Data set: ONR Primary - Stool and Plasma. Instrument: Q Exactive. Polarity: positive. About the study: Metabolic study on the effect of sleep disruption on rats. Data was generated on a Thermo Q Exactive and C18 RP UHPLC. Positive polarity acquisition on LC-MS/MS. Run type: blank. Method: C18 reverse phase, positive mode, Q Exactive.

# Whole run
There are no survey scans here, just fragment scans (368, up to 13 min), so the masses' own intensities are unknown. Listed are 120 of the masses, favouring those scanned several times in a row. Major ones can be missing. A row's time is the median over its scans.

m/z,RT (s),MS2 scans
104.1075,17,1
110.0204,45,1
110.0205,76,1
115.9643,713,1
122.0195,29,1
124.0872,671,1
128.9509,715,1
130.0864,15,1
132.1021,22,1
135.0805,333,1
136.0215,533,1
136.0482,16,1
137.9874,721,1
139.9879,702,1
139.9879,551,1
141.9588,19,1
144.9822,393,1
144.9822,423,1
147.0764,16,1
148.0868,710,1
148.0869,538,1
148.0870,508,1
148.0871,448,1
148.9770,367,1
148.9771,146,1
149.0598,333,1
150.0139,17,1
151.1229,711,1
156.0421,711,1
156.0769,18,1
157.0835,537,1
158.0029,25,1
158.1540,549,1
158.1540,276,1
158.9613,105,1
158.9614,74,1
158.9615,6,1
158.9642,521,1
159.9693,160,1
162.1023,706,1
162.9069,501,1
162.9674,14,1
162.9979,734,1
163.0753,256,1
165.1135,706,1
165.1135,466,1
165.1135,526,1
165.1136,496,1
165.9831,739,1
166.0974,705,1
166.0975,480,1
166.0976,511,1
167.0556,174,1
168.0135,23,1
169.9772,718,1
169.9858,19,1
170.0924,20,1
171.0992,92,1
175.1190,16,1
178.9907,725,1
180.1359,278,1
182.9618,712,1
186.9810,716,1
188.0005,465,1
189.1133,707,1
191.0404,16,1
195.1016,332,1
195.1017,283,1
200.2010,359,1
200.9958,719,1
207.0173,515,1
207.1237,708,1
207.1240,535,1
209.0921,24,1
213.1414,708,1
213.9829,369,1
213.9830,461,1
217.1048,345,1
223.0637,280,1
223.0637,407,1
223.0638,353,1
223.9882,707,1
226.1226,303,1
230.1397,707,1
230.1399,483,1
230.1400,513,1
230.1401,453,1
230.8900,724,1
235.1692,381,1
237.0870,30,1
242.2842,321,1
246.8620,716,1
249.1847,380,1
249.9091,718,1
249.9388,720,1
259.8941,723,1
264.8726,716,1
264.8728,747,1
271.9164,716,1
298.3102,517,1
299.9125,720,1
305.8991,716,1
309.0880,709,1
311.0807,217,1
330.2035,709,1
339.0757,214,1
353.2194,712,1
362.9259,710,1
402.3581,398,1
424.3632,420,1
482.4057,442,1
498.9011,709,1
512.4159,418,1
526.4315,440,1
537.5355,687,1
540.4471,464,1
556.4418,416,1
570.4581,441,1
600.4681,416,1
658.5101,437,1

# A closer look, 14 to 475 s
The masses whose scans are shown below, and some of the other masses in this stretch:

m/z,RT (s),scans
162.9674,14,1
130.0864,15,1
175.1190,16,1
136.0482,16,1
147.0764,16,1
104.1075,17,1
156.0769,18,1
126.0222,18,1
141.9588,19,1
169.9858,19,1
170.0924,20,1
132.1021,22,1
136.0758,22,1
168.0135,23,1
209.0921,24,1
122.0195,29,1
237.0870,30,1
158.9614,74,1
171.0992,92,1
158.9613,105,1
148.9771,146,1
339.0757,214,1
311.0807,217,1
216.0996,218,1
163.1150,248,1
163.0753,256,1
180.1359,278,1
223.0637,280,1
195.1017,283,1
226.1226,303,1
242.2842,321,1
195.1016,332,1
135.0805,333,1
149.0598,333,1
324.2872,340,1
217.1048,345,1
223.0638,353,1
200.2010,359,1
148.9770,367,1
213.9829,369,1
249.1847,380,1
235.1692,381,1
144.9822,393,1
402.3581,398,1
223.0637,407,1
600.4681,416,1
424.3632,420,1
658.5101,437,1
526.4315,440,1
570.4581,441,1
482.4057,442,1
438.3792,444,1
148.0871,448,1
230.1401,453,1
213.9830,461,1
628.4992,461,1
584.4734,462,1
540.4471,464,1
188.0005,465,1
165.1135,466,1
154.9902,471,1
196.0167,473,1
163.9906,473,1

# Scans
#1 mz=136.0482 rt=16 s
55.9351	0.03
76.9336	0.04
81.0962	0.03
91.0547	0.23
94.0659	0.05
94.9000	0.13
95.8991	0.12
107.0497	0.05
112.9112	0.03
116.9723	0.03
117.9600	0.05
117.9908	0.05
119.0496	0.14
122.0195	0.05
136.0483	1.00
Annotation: Composition C4H7N3NaO+; not identified further. This ion alone may not settle the call.

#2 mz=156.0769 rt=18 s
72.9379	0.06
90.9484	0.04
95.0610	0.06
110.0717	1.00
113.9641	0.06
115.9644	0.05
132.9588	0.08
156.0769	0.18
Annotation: [M+H]+ of C6H9N3O2; probably histidine, NC(Cc1c[nH]cn1)C(=O)O or a near isomer. (p = 0.82).
Peaks:
95.0610 = C5H7N2+ (loss of CH3NO2)
110.0717 = C5H8N3+ (loss of CH2O2)
156.0769 = C6H10N3O2+ precursor
Structure candidates for C6H9N3O2 [M+H]+, most likely first:
histidine, NC(Cc1c[nH]cn1)C(=O)O 45%
not listed 55%

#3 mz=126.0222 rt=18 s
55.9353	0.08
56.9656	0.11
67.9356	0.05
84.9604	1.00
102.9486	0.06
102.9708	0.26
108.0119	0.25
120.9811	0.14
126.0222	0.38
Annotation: [M+H]+ of C2H7NO3S, probably Taurine, NCCS(=O)(=O)O. Some main peaks are unassigned, so the spectrum may be mixed.

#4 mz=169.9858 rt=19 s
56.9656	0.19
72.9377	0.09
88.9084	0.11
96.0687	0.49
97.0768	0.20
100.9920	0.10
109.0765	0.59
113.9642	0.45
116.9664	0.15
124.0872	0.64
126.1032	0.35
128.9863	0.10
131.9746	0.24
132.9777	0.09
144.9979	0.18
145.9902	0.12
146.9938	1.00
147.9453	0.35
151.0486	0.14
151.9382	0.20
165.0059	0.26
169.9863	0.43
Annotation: Comes out with scan 3, and the two masses fit one molecule, C2H7NO3S, as [M+H]+ there and [M+2Na-H]+ here. Without that clue: No confident formula. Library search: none.

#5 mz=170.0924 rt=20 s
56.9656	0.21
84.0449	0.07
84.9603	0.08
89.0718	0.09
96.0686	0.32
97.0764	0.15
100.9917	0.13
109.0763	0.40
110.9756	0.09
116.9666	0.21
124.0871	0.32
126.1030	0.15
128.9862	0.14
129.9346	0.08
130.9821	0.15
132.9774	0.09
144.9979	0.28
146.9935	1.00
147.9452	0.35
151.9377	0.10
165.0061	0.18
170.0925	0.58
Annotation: Ion C7H12N3O2+, likely [M+H]+ of C7H11N3O2; structure open. Some main peaks are unassigned, so the spectrum may be mixed.

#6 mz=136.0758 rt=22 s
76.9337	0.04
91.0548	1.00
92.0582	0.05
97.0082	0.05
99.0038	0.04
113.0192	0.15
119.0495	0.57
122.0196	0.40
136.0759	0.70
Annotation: Composition C8H10NO+; not identified further. A better scan would help confirm this. (p = 0.98).
Peaks:
91.0548 = C7H7+ (loss of CH3NO)
119.0495 = C8H7O+ (loss of NH3)
136.0759 = C8H10NO+ precursor

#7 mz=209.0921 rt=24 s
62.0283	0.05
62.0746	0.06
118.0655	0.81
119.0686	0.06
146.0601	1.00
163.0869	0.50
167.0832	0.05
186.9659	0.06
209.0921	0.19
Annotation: Ion C10H13N2O3+, likely [M+H]+ of C10H12N2O3; structure open. (p = 0.80).
Peaks:
118.0655 = C8H8N+ (loss of C2H5NO3)
146.0601 = C9H8NO+ (loss of CH5NO2)
163.0869 = C9H11N2O+ (loss of CH2O2)
209.0921 = C10H13N2O3+ precursor
Structure candidates for C10H12N2O3 [M+H]+, most likely first:
Kynurenine, Nc1ccccc1C(=O)CC(N)C(=O)O 17%
not listed 83%

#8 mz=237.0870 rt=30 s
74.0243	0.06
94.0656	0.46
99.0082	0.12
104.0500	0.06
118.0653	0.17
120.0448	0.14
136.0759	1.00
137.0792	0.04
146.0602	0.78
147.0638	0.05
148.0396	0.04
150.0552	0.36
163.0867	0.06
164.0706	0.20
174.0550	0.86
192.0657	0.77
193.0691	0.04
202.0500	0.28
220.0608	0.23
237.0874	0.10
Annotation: Putatively Formylkynurenine (C11H12N2O4, [M+H]+): NC(CC(=O)c1ccccc1NC=O)C(=O)O.
Peaks:
74.0243 = C2H4NO2+
94.0656 = C6H8N+
99.0082 = C4H3O3+
104.0500 = C7H6N+
118.0653 = C8H8N+
120.0448 = C7H6NO+
136.0759 = C8H10NO+
146.0602 = C9H8NO+ (loss of C2H5NO3)
148.0396 = C8H6NO2+ (loss of C3H7NO2)
150.0552 = C8H8NO2+ (loss of C3H5NO2)
163.0867 = C9H11N2O+ (loss of C2H2O3)
164.0706 = C9H10NO2+ (loss of C2H3NO2)
174.0550 = C10H8NO2+ (loss of CH5NO2)
192.0657 = C10H10NO3+ (loss of CH3NO)
202.0500 = C11H8NO3+ (loss of H2O + NH3)
220.0608 = C11H10NO4+ (loss of NH3)
237.0874 = C11H13N2O4+ precursor

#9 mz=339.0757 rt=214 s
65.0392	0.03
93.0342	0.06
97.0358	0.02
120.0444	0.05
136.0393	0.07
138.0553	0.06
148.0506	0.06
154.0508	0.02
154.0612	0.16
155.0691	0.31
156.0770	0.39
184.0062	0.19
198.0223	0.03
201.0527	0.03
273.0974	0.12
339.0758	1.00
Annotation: Ion C13H15N4O5S+, likely [M+H]+ of C13H14N4O5S; structure open. (p = 1.00).
Peaks:
65.0392 = C5H5+
93.0342 = C6H5O+
120.0444 = C7H6NO+
136.0393 = C7H6NO2+
138.0553 = C7H8NO2+
148.0506 = C7H6N3O+
154.0508 = C7H8NO3+
154.0612 = C6H8N3O2+
155.0691 = C6H9N3O2+•
156.0770 = C6H10N3O2+
184.0062 = C7H6NO3S+
198.0223 = C8H8NO3S+
339.0758 = C13H15N4O5S+ precursor
Structure candidates for C13H14N4O5S [M+H]+, most likely first:
COc1cc(NS(=O)(=O)c2ccc(NC=O)cc2)nc(OC)n1 49%
COc1cc(OC)nc(NS(=O)(=O)c2ccc(NC=O)cc2)n1 (in silico) 6%
not listed 45%

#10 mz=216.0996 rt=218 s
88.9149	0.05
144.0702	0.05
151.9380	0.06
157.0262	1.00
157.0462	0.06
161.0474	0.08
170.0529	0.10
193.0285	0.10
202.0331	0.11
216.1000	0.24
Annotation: Composition C11H15NNaO2+; not identified further. This ion alone may not settle the call. (p = 0.98).
Peaks:
157.0262 = C8H6NaO2+ (loss of C3H9N)
216.1000 = C11H15NNaO2+ precursor

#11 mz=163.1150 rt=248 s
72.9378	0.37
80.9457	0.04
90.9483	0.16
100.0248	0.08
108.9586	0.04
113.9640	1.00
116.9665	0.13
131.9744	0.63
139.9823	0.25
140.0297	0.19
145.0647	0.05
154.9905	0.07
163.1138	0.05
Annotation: Tentative composition C8H19OS+. This spectrum alone may not be enough to confirm it. Some main peaks are unassigned, so the spectrum may be mixed.

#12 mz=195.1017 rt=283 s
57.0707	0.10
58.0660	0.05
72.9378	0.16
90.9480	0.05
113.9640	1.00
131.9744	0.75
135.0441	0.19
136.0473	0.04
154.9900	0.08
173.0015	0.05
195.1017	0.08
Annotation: Ion C11H15O3+, likely [M+H]+ of C11H14O3; structure open. Some main peaks are unassigned, so the spectrum may be mixed.

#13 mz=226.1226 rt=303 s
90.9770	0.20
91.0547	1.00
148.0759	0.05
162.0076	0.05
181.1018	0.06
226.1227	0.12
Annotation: Composition C15H16NO+; not identified further. (p = 1.00).
Peaks:
91.0547 = C7H7+
148.0759 = C9H10NO+ (loss of C6H6)
181.1018 = C14H13+ (loss of CH3NO)
226.1227 = C15H16NO+ precursor

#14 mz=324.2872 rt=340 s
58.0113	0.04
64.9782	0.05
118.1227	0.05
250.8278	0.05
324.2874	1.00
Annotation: Composition C18H39NNaO2+; not identified further. This ion alone may not settle the call.

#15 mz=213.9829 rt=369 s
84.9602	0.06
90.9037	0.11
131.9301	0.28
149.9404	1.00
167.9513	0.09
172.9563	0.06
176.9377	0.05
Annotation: Likely inorganic or metal-containing ion. (p = 0.80)

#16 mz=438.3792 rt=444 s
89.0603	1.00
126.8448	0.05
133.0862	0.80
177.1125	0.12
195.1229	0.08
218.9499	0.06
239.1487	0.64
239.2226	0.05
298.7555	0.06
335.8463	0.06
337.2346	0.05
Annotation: Ion C23H52NO6+, likely [M+NH4]+ of C23H48O6; structure open. (p = 0.88).
Peaks:
195.1229 = C8H19O5+
239.1487 = C10H23O6+
Structure candidates for C23H48O6 [M+NH4]+, most likely first:
2-[2-[2-[2-(2-tridecoxyethoxy)ethoxy]ethoxy]ethoxy]ethanol, CCCCCCCCCCCCCOCCOCCOCCOCCOCCO 13%
CCCCCCCCCCCC(C)OCCOCCOCCOCCOCCO (in silico) 8%
CCCCCCCC(CCCCC)OCCOCCOCCOCCOCCO 3%
not listed 76%

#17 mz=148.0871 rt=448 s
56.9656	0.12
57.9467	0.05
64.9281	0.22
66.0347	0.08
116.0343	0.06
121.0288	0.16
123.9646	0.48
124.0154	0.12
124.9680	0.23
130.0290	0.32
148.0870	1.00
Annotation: Tentative composition C8H10N3+. Some main peaks are unassigned, so the spectrum may be mixed.

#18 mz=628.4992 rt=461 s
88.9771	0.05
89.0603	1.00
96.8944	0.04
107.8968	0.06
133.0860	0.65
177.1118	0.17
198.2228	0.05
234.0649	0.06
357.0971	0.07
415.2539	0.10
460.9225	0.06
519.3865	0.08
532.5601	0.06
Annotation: [M+NH4]+ of C32H66O10; a weak lead is CCCCCCCCCCCCCCOCCOCCOCCOCCOCCOCCOCCOCCOCCO or something close to it. (p = 0.64).
Peaks:
89.0603 = C4H9O2+
133.0860 = C6H13O3+
177.1118 = C8H17O4+
198.2228 = C13H28N+
415.2539 = C18H39O10+

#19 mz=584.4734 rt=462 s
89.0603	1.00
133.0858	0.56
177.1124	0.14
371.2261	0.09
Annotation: [M+NH4]+ of C30H62O9; a weak lead is CCCCCCCCCCCCCCOCCOCCOCCOCCOCCOCCOCCOCCO or something close to it. (p = 0.60).
Peaks:
89.0603 = C4H9O2+
133.0858 = C6H13O3+
177.1124 = C8H17O4+

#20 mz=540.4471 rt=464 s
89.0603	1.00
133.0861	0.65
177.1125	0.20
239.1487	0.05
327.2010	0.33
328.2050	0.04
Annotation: [M+NH4]+ of C28H58O8; a weak lead is CCCCCCCCCCCCCCOCCOCCOCCOCCOCCOCCOCCO or something close to it. (p = 0.60).
Peaks:
239.1487 = C10H23O6+
327.2010 = C14H31O8+

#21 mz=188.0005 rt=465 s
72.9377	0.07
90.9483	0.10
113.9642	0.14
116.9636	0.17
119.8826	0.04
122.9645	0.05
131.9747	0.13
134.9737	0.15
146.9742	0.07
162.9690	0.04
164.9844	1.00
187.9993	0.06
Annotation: Likely inorganic or metal-containing ion. (p = 0.80)

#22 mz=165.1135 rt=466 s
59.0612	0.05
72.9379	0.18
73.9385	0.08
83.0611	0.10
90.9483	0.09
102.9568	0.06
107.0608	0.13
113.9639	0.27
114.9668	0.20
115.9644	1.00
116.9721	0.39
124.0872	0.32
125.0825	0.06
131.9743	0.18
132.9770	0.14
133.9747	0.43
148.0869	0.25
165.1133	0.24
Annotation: Tentative composition C8H13N4+. Some main peaks are unassigned, so the spectrum may be mixed.

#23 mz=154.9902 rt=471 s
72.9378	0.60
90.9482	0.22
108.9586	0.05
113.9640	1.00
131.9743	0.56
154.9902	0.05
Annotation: Likely inorganic or metal-containing ion. (p = 0.80)

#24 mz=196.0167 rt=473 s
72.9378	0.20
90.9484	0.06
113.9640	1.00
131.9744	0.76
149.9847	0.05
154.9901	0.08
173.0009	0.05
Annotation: Likely inorganic or metal-containing ion. (p = 0.80)

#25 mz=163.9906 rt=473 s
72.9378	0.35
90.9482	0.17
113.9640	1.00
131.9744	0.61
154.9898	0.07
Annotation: Likely inorganic or metal-containing ion. (p = 0.80)

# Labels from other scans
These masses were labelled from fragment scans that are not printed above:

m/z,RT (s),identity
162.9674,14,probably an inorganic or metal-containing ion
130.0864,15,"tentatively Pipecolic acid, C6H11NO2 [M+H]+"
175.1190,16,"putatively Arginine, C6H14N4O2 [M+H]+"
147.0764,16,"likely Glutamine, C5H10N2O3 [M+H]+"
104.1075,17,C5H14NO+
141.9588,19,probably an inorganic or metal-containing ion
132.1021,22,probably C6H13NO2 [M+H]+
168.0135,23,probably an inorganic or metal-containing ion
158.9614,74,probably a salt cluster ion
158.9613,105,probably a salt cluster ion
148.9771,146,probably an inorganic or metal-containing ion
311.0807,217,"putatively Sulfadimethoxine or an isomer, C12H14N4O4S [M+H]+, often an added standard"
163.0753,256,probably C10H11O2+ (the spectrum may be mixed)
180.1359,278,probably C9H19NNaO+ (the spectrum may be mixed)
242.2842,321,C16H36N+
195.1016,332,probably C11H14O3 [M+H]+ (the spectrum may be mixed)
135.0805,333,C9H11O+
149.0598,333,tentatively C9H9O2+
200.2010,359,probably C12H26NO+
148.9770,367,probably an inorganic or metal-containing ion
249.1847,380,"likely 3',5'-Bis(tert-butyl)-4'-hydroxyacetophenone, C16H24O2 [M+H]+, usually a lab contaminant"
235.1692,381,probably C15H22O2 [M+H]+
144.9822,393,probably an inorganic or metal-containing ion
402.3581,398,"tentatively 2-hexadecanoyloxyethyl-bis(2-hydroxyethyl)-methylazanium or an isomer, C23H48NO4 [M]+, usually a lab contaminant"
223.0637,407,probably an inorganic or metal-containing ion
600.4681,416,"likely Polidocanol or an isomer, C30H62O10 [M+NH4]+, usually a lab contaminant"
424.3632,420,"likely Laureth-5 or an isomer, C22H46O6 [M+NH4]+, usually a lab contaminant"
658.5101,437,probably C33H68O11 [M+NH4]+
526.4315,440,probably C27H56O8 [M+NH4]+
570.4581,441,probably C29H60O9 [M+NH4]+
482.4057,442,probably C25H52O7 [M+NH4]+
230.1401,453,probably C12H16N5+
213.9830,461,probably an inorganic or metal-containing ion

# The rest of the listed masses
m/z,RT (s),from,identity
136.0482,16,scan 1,probably C4H7N3NaO+
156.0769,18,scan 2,"likely histidine or an isomer, C6H9N3O2 [M+H]+"
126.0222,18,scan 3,"likely Taurine, C2H7NO3S [M+H]+ (the spectrum may be mixed)"
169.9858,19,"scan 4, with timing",probably [M+2Na-H]+ of the molecule that gives 126.0222 (likely Taurine)
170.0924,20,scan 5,probably C7H11N3O2 [M+H]+ (the spectrum may be mixed)
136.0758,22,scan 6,probably C8H10NO+
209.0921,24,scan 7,probably C10H12N2O3 [M+H]+
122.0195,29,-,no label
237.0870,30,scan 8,"putatively Formylkynurenine, C11H12N2O4 [M+H]+"
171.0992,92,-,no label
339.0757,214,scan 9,probably C13H14N4O5S [M+H]+
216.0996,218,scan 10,probably C11H15NNaO2+
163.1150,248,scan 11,tentatively C8H19OS+ (the spectrum may be mixed)
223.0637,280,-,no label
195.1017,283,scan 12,probably C11H14O3 [M+H]+ (the spectrum may be mixed)
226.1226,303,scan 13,C15H16NO+
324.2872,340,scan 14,probably C18H39NNaO2+
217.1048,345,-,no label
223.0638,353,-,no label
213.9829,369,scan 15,probably an inorganic or metal-containing ion
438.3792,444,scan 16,probably C23H48O6 [M+NH4]+
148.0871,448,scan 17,tentatively C8H10N3+ (the spectrum may be mixed)
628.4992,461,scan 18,"tentatively CCCCCCCCCCCCCCOCCOCCOCCOCCOCCOCCOCCOCCOCCO or an isomer, C32H66O10 [M+NH4]+, usually a lab contaminant"
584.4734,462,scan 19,"tentatively CCCCCCCCCCCCCCOCCOCCOCCOCCOCCOCCOCCOCCO or an isomer, C30H62O9 [M+NH4]+, usually a lab contaminant"
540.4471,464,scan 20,"tentatively CCCCCCCCCCCCCCOCCOCCOCCOCCOCCOCCOCCO or an isomer, C28H58O8 [M+NH4]+, usually a lab contaminant"
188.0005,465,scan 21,probably an inorganic or metal-containing ion
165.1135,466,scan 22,tentatively C8H13N4+ (the spectrum may be mixed)
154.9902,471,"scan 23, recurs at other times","probably an inorganic or metal-containing ion (perhaps background, or a peak's tail)"
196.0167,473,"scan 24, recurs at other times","probably an inorganic or metal-containing ion (perhaps background, or a peak's tail)"
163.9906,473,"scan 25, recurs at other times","probably an inorganic or metal-containing ion (perhaps background, or a peak's tail)"

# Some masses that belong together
- At 18 s, 2 masses probably come from one molecule, likely Taurine (C2H7NO3S): 126.0222 [M+H]+ and 169.9858 [M+2Na-H]+.